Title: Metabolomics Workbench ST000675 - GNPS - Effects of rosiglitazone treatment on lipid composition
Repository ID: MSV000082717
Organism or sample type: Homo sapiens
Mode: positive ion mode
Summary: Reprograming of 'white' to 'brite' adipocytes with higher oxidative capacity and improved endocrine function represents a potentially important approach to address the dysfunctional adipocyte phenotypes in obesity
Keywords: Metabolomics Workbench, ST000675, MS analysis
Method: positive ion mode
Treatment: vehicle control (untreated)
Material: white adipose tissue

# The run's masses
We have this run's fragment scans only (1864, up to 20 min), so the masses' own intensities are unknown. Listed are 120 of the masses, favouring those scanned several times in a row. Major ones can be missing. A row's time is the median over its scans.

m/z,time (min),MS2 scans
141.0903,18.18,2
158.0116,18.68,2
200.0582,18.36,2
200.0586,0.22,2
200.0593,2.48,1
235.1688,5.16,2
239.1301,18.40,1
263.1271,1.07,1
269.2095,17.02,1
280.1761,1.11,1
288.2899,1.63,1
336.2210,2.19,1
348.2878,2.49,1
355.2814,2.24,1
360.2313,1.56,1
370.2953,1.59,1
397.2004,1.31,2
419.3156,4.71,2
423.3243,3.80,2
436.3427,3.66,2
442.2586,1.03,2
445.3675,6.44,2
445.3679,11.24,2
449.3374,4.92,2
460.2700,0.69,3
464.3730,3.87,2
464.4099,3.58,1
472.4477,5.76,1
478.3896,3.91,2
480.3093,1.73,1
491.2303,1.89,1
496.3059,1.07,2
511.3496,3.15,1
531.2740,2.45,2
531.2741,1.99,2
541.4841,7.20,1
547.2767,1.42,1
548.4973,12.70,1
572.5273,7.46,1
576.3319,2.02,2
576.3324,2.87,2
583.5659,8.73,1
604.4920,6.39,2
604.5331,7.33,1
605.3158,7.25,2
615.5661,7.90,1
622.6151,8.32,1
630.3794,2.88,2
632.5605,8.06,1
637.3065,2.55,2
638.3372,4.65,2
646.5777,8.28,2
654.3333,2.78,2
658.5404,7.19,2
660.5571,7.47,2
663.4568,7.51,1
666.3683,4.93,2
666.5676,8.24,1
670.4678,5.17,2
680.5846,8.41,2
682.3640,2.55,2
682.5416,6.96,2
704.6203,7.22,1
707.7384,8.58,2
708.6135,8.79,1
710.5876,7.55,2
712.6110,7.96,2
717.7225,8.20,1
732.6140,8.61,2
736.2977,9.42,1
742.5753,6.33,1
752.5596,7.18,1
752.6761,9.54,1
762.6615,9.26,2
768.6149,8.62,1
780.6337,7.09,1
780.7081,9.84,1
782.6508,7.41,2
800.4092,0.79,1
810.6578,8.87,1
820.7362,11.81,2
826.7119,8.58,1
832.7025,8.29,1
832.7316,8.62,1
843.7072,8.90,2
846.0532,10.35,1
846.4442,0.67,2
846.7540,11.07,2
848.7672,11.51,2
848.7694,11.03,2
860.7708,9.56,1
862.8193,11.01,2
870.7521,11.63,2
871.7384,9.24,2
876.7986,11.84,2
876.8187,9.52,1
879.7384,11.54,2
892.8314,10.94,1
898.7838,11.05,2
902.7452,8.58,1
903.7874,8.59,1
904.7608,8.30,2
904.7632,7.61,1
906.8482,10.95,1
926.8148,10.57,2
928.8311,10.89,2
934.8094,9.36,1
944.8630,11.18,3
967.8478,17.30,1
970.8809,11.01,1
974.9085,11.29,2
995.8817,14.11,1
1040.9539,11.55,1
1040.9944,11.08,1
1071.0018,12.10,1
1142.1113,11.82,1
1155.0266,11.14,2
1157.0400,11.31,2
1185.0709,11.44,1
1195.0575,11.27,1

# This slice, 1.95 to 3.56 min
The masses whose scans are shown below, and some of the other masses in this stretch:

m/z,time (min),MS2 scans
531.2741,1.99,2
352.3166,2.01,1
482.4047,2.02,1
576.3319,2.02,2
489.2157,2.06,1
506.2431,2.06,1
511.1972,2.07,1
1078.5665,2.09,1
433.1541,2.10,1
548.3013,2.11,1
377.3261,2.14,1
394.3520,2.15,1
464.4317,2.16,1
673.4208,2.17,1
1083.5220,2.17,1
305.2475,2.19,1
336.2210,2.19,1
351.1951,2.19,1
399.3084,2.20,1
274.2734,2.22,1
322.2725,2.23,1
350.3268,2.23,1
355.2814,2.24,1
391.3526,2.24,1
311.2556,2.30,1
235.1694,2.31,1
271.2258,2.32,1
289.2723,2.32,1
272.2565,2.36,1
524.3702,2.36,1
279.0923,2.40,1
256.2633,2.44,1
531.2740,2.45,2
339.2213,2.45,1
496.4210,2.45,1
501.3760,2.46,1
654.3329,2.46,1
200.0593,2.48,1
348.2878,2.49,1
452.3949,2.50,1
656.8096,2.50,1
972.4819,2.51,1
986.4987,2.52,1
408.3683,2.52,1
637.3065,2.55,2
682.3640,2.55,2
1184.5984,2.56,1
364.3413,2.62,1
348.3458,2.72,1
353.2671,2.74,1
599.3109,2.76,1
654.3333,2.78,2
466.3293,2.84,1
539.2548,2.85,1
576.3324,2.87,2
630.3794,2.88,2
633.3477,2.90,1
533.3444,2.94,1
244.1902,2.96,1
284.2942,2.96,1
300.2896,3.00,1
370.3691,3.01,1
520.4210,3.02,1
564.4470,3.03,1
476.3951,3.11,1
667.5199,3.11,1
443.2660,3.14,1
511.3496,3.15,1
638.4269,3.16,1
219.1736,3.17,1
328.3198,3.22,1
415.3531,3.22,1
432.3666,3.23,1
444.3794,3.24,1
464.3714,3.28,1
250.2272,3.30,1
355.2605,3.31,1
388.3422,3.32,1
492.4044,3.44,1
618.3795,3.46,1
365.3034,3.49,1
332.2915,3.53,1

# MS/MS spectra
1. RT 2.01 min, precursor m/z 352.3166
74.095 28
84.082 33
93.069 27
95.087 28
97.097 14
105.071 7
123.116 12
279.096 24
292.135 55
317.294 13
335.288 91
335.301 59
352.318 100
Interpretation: Low-mass fragments fit 123.116 C9H15+, 105.071 C8H9+, 95.087 C7H11+, 84.082 C5H10N+. Possible markers: 84.082 (lysine or pipecolate immonium). No formula scored well. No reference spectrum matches.

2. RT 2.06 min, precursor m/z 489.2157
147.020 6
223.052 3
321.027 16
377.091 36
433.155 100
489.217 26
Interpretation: Tentative composition C23H39O7P2+. Another ion of the same compound would help confirm this. Estimated probability 0.80.
Assigned peaks:
- 489.217 C23H39O7P2+ precursor
- 433.155 C19H31O7P2+ (loss of C4H8)
- 377.091 C15H23O7P2+
- 321.027 C11H15O7P2+
- 147.020 C5H8O3P+

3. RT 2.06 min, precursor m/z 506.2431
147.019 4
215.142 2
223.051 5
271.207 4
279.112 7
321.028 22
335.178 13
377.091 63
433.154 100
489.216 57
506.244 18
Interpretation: C23H42NO7P2+; most likely C23H38O7P2 as [M+NH4]+. No structure assigned. Estimated probability 0.81.
Possible structures for C23H38O7P2 [M+NH4]+ (probability):
- CC(C)(C)c1cc(C(C)(C)C)c(OP2OCC3(CO2)COP(=O)(O)OC3)c(C(C)(C)C)c1 (in silico), p=18%
- other, p=82%
Assigned peaks:
- 506.244 C23H42NO7P2+ precursor
- 489.216 C23H39O7P2+ (loss of NH3)
- 433.154 C19H31O7P2+ (loss of C4H11N)
- 377.091 C15H23O7P2+
- 335.178 C19H28O3P+
- 321.028 C11H15O7P2+
- 279.112 C8H25O6P2+

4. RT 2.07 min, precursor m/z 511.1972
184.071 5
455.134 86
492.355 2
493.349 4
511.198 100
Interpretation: Comes out with scan 3, and the two masses fit one molecule, C23H38O7P2, as [M+NH4]+ there and [M+Na]+ here. So this ion is probably C23H38NaO7P2+.
Assigned peaks:
- 511.198 C23H38NaO7P2+ precursor
- 455.134 C19H30NaO7P2+ (loss of C4H8)

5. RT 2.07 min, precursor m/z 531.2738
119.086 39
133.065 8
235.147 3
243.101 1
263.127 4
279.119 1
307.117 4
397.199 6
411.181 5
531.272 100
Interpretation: Tentative composition C33H39O6+. Another ion of the same compound would help confirm this. Estimated probability 0.87.
Assigned peaks:
- 531.272 C33H39O6+ precursor
- 411.181 C24H27O6+
- 397.199 C24H29O5+
- 307.117 C16H19O6+
- 263.127 C15H19O4+
- 235.147 C18H19+
- 133.065 C9H9O+
- 119.086 C9H11+

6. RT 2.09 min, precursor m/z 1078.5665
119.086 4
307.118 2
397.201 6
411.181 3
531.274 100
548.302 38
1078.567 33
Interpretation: Tentative composition C66H80NO12+. Another ion of the same compound would help confirm this. Some main peaks are unassigned, so the spectrum may be mixed.

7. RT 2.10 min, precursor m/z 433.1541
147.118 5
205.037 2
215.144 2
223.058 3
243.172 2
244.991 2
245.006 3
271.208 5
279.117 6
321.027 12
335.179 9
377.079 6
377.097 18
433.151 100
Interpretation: Mass differences fit H3PO4 to 335.179. Low-mass fragments fit 147.118 C11H15+. No formula scored well. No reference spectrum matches.

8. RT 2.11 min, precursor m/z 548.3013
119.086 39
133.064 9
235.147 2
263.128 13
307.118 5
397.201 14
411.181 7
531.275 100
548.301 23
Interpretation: C33H42NO6+; most likely C33H38O6 as [M+NH4]+. No structure assigned. Estimated probability 0.90.
Assigned peaks:
- 548.301 C33H42NO6+ precursor
- 531.275 C33H39O6+ (loss of NH3)
- 411.181 C24H27O6+
- 397.201 C24H29O5+
- 307.118 C16H19O6+
- 263.128 C15H19O4+
- 133.064 C9H9O+
- 119.086 C9H11+

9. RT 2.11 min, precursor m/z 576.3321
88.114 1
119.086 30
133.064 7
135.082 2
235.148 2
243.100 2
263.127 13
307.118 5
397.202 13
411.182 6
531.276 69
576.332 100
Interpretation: Mass differences fit C2H7N to 531.276. Low-mass fragments fit 119.086 C9H11+. Ranked ion formulas (unconfirmed): C35H46NO6+ 0.26. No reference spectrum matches.

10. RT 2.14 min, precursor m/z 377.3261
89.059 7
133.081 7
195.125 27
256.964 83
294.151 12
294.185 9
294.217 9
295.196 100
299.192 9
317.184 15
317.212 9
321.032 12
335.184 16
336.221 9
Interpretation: The ion is C21H45O5+. Another ion of the same compound would help confirm this.

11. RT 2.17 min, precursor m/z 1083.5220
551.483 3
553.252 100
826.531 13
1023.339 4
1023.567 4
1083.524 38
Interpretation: Appears at about the same time as scan 8, and together they fit one molecule, C33H38O6, as [M+NH4]+ there and [2M+Na]+ here. So this ion is probably C66H76NaO12+.

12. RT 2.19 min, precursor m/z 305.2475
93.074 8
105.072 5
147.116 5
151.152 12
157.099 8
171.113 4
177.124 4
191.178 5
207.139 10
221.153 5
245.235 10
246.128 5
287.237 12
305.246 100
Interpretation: C20H33O2+; most likely C20H32O2 as [M+H]+. No structure assigned.

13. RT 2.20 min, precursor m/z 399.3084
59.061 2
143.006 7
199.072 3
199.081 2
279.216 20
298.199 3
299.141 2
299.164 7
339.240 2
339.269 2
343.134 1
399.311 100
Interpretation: The ion is C21H44NaO5+. Another ion of the same compound would help confirm this.

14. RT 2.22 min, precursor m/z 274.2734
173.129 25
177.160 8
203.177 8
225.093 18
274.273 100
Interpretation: Tentative composition C16H36NO2+.

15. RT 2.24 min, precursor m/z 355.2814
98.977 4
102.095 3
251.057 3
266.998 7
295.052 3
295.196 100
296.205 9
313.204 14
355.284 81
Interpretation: The ion is C19H40NaO4+. Another ion of the same compound would help confirm this.

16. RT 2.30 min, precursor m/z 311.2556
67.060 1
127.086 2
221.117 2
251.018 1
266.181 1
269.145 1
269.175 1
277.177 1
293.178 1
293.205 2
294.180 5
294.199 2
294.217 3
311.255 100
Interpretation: The ion is C17H36NaO3+. Another ion of the same compound would help confirm this.

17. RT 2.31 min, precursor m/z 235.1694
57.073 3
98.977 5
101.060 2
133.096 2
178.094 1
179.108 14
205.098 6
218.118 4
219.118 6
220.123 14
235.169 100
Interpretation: The ion is C15H23O2+.

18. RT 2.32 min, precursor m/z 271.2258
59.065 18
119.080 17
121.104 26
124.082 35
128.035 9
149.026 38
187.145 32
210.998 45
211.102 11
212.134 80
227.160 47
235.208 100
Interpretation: No formula scored well. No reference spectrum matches.

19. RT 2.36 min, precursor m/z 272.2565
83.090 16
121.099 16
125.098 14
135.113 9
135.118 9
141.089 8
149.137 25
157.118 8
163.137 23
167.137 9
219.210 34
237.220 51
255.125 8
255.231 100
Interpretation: The ion is C16H34NO2+. A better scan would help confirm this. Estimated probability 0.97.
Possible structures for C16H30O2 [M+NH4]+ (probability):
- 5-Dodecyldihydro-2(3H)-furanone, CCCCCCCCCCCCC1CCC(=O)O1, p=27%
- 5-hexadecanolide, CCCCCCCCCCCC1CCCC(=O)O1, p=9%
- other, p=64%
Assigned peaks:
- 255.231 C16H31O2+ (loss of NH3)
- 237.220 C16H29O+ (loss of H2O + NH3)
- 219.210 C16H27+ (loss of 2 H2O + NH3)
- 135.118 C10H15+

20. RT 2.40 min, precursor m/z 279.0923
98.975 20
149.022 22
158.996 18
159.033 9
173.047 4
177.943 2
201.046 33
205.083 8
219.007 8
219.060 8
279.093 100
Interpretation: Likely Triphenylphosphine oxide, O=P(c1ccccc1)(c1ccccc1)c1ccccc1 or a close isomer (C18H15OP, [M+H]+).

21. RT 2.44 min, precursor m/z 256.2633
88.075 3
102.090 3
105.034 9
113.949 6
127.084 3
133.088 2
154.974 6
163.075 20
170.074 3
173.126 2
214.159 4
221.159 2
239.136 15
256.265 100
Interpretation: Tentative composition C16H34NO+. The call may need more than this one scan.

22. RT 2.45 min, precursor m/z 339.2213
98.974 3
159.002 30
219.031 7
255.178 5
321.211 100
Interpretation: Mass differences fit H2O to 321.211. Ranked ion formulas (unconfirmed): C15H36N2O2PS+ 0.42. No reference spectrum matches.

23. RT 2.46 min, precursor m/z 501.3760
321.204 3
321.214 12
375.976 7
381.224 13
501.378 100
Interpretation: The ion is C26H54NaO7+. Another ion of the same compound would help confirm this.

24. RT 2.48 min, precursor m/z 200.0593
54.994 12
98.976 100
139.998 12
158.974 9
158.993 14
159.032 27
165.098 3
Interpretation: Reads as calcium adduct ion (CaC7H14NO3+). Estimated probability 0.58.

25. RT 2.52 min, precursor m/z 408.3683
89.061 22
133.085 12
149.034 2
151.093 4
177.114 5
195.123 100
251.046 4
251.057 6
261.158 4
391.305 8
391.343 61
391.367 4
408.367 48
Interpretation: Tentatively 2-[2-[2-(2-tetradecoxyethoxy)ethoxy]ethoxy]ethanol, CCCCCCCCCCCCCCOCCOCCOCCOCCO or a related isomer (C22H46O5, [M+NH4]+). Estimated probability 0.50. Likely class: Organooxygen compounds.
Assigned peaks:
- 408.367 C22H50NO5+ precursor
- 391.343 C22H47O5+ (loss of NH3)
- 195.123 C8H19O5+

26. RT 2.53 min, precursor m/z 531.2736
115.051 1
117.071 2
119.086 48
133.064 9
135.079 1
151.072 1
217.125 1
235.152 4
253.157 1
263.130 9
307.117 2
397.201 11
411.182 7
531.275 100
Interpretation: Low-mass fragments fit 119.086 C9H11+. Ranked ion formulas (unconfirmed): C25H43N2O8S+ 0.09. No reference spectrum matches.

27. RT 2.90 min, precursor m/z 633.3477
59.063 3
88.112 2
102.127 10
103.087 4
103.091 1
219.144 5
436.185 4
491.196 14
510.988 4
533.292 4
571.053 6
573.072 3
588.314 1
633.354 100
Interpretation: Low-mass fragments fit 103.087 C4H11N2O+, 102.127 C6H16N+, 88.112 C5H14N+. No formula scored well. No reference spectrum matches.

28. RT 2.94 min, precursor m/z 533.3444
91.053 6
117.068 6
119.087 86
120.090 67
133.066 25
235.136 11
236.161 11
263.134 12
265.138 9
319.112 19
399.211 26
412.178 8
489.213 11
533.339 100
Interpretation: Low-mass fragments fit 119.087 C9H11+. No formula scored well. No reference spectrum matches.

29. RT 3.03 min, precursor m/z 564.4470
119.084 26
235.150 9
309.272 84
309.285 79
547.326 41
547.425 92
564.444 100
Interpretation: The ion is C30H62NO8+. A better scan would help confirm this.

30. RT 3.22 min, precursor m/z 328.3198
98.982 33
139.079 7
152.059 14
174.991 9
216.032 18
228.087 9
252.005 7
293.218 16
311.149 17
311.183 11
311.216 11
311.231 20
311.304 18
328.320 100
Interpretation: Tentative composition C20H42NO2+.

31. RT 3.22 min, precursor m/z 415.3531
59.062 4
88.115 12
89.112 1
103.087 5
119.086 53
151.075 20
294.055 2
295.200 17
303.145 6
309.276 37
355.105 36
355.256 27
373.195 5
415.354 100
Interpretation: Low-mass fragments fit 119.086 C9H11+, 103.087 C4H11N2O+, 59.062 C2H7N2+. No formula scored well. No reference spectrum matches.

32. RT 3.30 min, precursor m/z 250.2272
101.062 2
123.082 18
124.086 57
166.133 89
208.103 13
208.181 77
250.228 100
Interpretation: C15H28N3+; most likely C15H27N3 as [M+H]+. No structure assigned. Estimated probability 0.87.
Assigned peaks:
- 250.228 C15H28N3+ precursor
- 208.181 C12H22N3+ (loss of C3H6)
- 166.133 C9H16N3+ (loss of C6H12)
- 124.086 C6H10N3+

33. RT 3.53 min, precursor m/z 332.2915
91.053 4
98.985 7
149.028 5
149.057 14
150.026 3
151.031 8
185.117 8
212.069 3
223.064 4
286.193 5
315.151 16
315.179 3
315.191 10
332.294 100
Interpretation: Tentative composition C20H39NNaO+. Another ion of the same compound would help confirm this.

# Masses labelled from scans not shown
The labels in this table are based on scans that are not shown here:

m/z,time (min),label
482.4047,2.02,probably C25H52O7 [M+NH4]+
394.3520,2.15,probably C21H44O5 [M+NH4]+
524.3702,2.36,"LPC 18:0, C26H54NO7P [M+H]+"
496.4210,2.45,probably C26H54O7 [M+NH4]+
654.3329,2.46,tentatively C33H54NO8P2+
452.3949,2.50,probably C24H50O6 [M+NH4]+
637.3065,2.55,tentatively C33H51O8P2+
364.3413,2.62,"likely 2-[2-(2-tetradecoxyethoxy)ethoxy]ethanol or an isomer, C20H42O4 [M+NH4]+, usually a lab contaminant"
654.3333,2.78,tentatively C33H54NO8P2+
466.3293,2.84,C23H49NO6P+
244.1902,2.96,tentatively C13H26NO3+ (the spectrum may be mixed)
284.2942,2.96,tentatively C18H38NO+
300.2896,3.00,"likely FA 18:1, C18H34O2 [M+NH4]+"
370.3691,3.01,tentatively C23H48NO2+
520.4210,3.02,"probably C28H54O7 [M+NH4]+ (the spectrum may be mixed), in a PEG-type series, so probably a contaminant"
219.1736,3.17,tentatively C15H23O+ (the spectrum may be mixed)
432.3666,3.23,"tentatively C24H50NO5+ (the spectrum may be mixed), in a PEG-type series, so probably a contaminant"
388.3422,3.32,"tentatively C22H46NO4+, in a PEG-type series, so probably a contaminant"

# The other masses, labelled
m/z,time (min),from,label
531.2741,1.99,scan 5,tentatively C33H39O6+
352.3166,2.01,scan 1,unassigned
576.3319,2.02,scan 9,unassigned
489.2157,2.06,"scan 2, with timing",probably [M+H]+ of the molecule that gives 506.2431 (C23H38O7P2)
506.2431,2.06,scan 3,probably C23H38O7P2 [M+NH4]+
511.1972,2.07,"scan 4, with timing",probably [M+Na]+ of the molecule that gives 506.2431 (C23H38O7P2)
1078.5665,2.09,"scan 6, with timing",probably [2M+NH4]+ of the molecule that gives 548.3013 (C33H38O6)
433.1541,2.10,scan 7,unassigned
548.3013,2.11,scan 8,probably C33H38O6 [M+NH4]+
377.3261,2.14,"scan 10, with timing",probably [M+H]+ of the molecule that gives 394.3520 (C21H44O5)
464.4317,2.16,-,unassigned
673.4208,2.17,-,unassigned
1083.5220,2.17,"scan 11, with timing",probably [2M+Na]+ of the molecule that gives 548.3013 (C33H38O6)
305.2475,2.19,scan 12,probably C20H32O2 [M+H]+
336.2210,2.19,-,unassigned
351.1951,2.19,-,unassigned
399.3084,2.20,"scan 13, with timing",probably [M+Na]+ of the molecule that gives 394.3520 (C21H44O5)
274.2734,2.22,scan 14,tentatively C16H36NO2+
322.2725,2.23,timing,probably [M+NH4]+ of the molecule that gives 305.2475 (C20H32O2)
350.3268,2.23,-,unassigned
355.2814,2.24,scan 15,probably C19H40NaO4+
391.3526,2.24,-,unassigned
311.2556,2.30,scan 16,probably C17H36NaO3+
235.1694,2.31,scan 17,probably C15H23O2+
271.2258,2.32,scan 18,unassigned
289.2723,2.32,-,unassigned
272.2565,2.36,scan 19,probably C16H34NO2+
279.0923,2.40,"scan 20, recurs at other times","likely Triphenylphosphine oxide or an isomer, C18H15OP [M+H]+, usually a lab contaminant (perhaps background, or a peak's tail)"
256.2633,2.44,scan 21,tentatively C16H34NO+
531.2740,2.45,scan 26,unassigned
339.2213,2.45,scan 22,unassigned
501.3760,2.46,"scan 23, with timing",probably [M+Na]+ of the molecule that gives 496.4210 (C26H54O7)
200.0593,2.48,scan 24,probably a calcium adduct ion
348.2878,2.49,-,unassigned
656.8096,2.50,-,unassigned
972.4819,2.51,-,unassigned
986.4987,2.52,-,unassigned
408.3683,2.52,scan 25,"tentatively 2-[2-[2-(2-tetradecoxyethoxy)ethoxy]ethoxy]ethanol or an isomer, C22H46O5 [M+NH4]+, usually a lab contaminant"
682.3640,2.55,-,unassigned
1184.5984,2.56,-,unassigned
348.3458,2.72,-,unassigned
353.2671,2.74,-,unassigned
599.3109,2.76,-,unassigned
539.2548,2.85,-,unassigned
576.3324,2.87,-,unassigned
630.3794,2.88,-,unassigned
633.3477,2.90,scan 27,unassigned
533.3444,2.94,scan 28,unassigned
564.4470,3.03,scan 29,"probably C30H62NO8+, in a PEG-type series, so probably a contaminant"
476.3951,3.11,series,"probably an ethoxylated polymer, one of a series 44.026 Da apart in neutral mass"
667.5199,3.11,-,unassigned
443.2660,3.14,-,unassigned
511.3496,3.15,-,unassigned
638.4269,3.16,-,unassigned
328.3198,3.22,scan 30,tentatively C20H42NO2+
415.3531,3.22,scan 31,unassigned
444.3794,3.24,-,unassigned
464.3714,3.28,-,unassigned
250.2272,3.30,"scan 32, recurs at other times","probably C15H27N3 [M+H]+ (perhaps background, or a peak's tail)"
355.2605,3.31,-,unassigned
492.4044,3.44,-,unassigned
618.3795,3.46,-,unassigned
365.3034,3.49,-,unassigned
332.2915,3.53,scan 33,tentatively C20H39NNaO+

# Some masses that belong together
- At 2.06 min, 3 masses probably come from one molecule, C23H38O7P2: 506.2431 [M+NH4]+, 489.2157 [M+H]+ and 511.1972 [M+Na]+.
- At 2.11 min, 3 masses probably come from one molecule, C33H38O6: 548.3013 [M+NH4]+, 1083.5220 [2M+Na]+ and 1078.5665 [2M+NH4]+.
- At 2.15 min, 3 masses probably come from one molecule, C21H44O5: 394.3520 [M+NH4]+, 377.3261 [M+H]+ and 399.3084 [M+Na]+.
- At 2.19 min, 2 masses probably come from one molecule, C20H32O2: 305.2475 [M+H]+ and 322.2725 [M+NH4]+.
- At 2.45 min, 2 masses probably come from one molecule, C26H54O7: 496.4210 [M+NH4]+ and 501.3760 [M+Na]+.